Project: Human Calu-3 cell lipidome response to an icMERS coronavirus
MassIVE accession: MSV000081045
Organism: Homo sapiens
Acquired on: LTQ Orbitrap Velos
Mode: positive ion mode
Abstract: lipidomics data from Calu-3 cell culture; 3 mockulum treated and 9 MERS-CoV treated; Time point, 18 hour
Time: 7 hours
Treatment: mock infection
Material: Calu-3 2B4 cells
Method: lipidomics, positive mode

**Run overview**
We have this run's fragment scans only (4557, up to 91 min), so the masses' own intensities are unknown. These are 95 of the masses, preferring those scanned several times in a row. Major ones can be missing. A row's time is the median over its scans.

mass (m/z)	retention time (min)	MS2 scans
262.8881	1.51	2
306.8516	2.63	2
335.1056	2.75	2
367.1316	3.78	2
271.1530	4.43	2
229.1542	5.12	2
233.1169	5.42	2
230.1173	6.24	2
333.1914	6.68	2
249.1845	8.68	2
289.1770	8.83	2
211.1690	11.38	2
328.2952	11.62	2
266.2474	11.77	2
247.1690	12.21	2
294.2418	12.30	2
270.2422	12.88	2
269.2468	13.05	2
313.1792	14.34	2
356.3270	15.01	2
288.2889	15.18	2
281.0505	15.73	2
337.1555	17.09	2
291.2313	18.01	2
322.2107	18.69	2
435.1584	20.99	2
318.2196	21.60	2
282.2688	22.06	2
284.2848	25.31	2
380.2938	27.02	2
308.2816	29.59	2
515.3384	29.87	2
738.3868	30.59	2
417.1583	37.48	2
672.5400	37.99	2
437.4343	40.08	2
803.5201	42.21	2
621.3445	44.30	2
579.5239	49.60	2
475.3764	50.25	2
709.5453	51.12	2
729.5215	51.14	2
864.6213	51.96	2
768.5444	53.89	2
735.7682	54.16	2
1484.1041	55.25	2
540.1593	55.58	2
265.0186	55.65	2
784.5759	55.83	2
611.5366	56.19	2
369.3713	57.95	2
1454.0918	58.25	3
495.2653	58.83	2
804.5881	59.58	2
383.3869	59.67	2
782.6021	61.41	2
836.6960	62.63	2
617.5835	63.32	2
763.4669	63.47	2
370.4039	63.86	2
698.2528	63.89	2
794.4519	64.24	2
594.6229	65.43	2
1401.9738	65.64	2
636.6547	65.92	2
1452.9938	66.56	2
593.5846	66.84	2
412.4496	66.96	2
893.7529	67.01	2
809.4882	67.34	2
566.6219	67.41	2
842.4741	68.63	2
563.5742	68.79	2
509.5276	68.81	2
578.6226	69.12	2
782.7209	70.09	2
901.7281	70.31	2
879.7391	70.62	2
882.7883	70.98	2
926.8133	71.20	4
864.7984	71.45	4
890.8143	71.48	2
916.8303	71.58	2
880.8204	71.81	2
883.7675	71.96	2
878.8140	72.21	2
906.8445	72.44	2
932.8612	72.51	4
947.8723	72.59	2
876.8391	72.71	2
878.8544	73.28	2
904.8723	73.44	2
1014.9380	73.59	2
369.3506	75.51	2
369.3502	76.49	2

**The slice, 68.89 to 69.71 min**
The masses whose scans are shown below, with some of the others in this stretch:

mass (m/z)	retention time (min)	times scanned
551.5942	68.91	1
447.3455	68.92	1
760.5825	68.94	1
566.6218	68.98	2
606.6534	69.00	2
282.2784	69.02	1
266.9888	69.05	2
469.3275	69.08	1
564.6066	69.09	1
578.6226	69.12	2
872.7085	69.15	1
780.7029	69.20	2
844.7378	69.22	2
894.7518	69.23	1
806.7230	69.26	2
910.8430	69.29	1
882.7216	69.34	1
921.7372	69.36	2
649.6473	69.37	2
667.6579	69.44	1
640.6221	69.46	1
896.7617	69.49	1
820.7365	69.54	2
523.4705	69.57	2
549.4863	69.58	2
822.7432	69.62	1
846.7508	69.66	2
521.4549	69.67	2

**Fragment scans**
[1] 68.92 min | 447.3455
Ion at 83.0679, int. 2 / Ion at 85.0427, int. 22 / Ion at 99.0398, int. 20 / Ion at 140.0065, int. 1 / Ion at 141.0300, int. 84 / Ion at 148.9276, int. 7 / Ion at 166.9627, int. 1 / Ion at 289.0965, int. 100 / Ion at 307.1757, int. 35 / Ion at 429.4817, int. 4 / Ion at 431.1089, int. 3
Ion formula probably C28H47O4+. This scan alone may not settle the call. Some main peaks are unassigned, so the spectrum may be mixed.

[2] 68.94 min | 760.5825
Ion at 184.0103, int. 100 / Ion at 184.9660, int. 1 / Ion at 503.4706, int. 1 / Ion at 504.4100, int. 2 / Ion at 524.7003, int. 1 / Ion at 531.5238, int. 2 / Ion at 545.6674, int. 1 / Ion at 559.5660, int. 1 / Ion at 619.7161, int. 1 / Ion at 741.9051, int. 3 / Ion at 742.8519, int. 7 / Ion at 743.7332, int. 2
Composition C42H83NO8P+; not identified further. This scan alone may not settle the call.

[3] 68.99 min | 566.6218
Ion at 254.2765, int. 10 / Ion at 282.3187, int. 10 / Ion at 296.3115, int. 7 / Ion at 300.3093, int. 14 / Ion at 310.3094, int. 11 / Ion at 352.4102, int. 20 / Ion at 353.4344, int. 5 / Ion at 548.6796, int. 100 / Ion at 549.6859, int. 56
Composition C38H80NO+; not identified further. This scan alone may not settle the call.

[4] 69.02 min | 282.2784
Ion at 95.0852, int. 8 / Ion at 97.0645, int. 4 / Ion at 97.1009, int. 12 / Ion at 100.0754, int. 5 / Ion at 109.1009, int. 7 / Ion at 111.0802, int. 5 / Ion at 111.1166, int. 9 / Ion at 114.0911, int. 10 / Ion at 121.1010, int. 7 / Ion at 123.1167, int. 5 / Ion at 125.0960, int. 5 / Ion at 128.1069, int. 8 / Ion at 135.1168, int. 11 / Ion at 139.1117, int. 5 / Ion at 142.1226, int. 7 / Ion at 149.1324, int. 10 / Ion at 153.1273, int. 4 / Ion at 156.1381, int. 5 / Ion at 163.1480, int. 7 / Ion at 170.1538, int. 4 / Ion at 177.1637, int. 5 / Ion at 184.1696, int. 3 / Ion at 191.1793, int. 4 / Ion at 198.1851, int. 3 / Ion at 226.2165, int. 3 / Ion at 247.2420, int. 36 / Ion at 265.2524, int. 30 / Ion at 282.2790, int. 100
Losses from the precursor: NH3 to 265.2524, H2O + NH3 to 247.2420. Tentatively the lipid FA 18:1 amide (C18H35NO, [M+H]+). Estimated probability 0.61.

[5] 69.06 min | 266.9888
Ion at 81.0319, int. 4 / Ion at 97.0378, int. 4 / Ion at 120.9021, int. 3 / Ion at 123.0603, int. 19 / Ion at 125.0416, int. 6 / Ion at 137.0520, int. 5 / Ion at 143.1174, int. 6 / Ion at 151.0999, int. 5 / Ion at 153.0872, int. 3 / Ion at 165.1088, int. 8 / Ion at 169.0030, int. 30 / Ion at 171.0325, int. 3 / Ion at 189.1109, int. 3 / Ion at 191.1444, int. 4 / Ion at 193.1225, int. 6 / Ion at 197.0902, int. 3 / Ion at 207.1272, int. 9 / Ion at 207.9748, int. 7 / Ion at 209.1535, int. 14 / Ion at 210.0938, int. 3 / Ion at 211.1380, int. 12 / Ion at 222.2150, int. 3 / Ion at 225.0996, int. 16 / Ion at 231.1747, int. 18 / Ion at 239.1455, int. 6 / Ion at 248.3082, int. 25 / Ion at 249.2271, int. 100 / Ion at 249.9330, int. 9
Likely inorganic or metal-containing ion. This scan alone may not settle the call. Estimated probability 0.78.

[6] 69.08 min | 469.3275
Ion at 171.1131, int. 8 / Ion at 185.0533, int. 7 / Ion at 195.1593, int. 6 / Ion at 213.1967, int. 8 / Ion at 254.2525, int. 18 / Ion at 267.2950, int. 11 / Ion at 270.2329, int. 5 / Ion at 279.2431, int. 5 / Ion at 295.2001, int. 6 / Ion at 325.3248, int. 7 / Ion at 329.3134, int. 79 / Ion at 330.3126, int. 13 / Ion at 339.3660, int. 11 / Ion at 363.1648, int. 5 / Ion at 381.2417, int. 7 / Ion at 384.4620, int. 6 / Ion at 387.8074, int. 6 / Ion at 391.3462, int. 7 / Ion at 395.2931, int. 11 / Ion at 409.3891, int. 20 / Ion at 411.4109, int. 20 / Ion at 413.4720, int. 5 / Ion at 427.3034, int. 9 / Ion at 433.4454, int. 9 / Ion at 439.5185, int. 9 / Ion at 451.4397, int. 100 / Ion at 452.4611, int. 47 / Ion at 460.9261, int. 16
Ion formula probably C28H46NaO4+. Another ion of the same compound would help confirm this.

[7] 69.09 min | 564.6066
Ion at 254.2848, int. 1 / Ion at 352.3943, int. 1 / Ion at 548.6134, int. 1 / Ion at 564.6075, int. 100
Composition C38H78NO+; not identified further. Estimated probability 0.98.

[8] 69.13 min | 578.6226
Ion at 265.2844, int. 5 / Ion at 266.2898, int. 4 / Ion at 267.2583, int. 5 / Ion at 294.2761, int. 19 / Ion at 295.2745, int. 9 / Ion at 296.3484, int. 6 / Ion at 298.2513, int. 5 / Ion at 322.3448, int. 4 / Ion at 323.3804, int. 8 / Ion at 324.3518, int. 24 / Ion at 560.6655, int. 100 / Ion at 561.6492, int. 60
Composition C39H80NO+; not identified further. This scan alone may not settle the call.

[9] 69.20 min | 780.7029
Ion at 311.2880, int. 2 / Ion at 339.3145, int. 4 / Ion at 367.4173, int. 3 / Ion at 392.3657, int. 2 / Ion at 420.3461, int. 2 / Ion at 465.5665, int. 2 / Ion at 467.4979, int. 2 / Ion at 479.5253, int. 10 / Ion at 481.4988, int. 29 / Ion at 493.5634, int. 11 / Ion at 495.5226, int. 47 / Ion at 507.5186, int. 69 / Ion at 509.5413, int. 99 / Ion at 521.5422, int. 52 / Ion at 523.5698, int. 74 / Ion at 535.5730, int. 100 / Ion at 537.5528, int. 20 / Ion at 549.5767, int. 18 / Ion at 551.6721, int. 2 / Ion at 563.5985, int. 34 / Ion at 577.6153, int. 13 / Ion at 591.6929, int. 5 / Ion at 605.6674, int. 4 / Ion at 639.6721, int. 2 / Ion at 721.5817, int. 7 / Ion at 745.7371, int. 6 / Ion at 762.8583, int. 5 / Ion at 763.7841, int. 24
Composition C48H94NO6+; not identified further. This scan alone may not settle the call.

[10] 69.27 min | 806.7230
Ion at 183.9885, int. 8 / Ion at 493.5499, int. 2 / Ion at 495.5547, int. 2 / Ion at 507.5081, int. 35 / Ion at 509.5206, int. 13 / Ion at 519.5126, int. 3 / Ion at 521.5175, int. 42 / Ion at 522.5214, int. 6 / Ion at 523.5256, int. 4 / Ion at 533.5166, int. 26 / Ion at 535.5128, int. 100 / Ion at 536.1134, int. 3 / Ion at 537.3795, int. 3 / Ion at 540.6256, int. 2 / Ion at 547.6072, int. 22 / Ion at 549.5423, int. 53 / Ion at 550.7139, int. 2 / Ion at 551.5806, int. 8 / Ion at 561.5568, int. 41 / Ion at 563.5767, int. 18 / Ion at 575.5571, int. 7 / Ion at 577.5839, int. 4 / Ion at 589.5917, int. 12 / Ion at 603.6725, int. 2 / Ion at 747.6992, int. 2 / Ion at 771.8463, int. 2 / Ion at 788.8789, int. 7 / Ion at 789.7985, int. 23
Ion formula probably C50H96NO6+. This scan alone may not settle the call.

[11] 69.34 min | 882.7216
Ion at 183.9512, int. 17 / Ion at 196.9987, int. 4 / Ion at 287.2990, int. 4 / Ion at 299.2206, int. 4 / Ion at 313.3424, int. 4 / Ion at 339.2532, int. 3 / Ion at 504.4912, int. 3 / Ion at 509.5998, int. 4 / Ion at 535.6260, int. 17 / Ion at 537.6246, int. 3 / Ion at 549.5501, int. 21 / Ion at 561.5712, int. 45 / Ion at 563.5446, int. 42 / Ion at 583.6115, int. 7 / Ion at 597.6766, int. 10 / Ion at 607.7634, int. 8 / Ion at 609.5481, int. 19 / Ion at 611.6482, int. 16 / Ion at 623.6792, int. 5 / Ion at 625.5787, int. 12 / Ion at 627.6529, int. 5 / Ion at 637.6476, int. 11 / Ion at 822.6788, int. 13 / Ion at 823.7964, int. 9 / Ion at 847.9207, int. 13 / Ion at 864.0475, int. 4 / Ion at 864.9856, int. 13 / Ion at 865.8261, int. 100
Ion formula probably C52H99NO7P+. The selected precursor is its M+2 isotope peak.

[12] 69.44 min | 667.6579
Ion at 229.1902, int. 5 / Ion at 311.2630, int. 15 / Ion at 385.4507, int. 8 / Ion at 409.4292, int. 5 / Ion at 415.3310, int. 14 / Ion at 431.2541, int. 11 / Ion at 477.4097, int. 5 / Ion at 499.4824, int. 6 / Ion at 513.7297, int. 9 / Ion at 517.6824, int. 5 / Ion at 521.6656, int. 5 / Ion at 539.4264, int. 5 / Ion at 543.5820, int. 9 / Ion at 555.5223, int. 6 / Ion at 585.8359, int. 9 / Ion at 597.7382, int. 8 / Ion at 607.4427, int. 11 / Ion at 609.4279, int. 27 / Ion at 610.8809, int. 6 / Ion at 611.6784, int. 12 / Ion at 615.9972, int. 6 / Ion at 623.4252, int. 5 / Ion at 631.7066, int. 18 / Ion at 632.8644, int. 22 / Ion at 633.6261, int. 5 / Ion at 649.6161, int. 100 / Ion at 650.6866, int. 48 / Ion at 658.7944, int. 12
Ion formula probably C43H87O4+. This scan alone may not settle the call.

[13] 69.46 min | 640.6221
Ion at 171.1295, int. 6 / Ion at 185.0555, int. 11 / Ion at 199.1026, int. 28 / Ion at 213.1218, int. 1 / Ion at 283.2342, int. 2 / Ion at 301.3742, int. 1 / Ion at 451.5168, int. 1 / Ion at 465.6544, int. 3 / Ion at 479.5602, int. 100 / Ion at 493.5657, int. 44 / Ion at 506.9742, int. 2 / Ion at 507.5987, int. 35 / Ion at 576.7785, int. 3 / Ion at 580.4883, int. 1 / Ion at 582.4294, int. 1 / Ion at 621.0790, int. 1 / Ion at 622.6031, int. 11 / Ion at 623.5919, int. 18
Ion formula probably C40H82NO4+. This scan alone may not settle the call.

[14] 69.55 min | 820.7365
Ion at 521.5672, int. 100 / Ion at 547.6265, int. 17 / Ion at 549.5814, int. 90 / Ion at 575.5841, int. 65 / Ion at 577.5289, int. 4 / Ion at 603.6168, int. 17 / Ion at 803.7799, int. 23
Ion formula probably C51H98NO6+. This scan alone may not settle the call. Estimated probability 0.70.

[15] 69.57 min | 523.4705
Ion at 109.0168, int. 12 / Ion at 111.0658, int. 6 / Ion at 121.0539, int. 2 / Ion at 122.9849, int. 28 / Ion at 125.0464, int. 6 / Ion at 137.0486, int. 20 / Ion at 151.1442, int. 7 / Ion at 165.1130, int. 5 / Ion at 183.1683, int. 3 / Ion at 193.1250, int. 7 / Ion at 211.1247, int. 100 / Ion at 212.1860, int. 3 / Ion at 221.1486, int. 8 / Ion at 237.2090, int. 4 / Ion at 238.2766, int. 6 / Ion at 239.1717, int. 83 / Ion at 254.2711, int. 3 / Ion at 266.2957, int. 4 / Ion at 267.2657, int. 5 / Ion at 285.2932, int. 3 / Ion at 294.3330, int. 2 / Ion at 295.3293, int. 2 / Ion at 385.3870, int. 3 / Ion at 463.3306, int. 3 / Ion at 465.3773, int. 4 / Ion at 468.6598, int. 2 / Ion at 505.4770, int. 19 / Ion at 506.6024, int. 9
Composition C33H63O4+; not identified further. This scan alone may not settle the call.

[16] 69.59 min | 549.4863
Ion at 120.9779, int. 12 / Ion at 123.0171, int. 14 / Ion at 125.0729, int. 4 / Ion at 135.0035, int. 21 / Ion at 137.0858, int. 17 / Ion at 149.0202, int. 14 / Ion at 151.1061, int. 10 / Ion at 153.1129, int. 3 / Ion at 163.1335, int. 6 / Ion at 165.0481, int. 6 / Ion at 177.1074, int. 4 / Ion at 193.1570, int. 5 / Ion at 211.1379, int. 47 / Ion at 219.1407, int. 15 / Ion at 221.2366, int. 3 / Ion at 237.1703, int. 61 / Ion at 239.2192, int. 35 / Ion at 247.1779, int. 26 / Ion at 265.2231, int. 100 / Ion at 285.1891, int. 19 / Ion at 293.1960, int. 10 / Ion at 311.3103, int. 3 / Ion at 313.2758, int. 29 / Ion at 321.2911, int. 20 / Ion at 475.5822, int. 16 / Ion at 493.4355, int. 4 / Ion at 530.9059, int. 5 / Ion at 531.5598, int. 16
Composition C35H65O4+; not identified further. This scan alone may not settle the call.

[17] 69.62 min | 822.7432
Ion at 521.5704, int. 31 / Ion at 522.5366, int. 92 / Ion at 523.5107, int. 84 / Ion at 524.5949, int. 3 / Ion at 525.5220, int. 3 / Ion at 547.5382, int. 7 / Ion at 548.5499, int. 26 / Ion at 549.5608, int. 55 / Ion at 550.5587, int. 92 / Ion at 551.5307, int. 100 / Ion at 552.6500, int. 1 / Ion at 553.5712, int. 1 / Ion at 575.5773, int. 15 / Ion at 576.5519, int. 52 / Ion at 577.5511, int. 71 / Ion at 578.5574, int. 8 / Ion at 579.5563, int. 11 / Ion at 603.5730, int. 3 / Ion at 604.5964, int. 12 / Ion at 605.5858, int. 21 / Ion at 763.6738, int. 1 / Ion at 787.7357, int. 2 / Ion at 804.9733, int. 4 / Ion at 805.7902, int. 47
Ion formula probably C51H98NO6+. The selected precursor is its M+2 isotope peak.

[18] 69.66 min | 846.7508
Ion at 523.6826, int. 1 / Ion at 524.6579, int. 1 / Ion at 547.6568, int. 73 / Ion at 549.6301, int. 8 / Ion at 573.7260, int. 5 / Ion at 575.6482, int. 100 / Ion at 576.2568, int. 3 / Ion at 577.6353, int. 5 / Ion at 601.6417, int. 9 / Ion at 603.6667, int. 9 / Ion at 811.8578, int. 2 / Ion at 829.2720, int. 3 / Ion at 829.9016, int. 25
Ion formula probably C53H100NO6+.

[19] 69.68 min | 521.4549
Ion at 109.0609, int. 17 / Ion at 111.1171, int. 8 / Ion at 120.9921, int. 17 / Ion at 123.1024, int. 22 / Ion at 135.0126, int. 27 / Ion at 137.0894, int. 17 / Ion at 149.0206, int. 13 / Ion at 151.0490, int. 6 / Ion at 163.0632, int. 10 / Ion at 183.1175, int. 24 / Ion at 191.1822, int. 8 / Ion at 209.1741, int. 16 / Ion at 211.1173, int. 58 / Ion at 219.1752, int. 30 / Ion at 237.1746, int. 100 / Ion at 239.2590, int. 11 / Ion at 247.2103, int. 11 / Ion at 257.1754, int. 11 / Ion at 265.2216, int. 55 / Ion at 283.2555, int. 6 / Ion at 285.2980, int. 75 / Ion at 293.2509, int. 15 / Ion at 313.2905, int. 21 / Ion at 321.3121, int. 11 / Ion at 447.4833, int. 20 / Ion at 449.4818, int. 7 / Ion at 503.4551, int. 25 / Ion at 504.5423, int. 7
Assigned ions: 257.1754 C14H25O4+, 183.1175 C14H15+, 111.1171 C8H15+. Ion formula probably C33H61O4+. Some main peaks are unassigned, so the spectrum may be mixed.

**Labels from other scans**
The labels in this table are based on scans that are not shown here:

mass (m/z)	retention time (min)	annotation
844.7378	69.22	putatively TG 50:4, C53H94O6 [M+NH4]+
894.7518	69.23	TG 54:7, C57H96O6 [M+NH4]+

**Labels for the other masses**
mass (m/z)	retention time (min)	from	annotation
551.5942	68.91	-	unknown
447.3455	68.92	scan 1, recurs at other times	tentatively C28H47O4+ (the spectrum may be mixed) (perhaps background, or a peak's tail)
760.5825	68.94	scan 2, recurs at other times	probably C42H83NO8P+ (perhaps background, or a peak's tail)
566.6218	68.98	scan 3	probably C38H80NO+
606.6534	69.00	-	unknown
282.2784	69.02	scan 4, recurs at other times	tentatively FA 18:1 amide, C18H35NO [M+H]+, usually a lab contaminant (perhaps background, or a peak's tail)
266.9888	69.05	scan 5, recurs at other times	probably an inorganic or metal-containing ion (perhaps background, or a peak's tail)
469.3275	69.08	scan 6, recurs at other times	tentatively C28H46NaO4+ (perhaps background, or a peak's tail)
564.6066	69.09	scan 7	C38H78NO+
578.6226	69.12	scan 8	probably C39H80NO+
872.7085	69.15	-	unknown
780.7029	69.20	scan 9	probably C48H94NO6+
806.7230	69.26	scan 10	tentatively C50H96NO6+
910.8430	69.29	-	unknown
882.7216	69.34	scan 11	perhaps an isotope peak of C52H99NO7P+
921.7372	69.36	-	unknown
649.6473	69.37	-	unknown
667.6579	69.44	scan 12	tentatively C43H87O4+
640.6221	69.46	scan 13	tentatively C40H82NO4+
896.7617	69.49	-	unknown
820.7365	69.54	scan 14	tentatively C51H98NO6+
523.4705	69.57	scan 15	probably C33H63O4+
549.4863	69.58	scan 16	probably C35H65O4+
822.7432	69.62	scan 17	perhaps an isotope peak of C51H98NO6+
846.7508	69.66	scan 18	tentatively C53H100NO6+
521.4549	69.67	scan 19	tentatively C33H61O4+ (the spectrum may be mixed)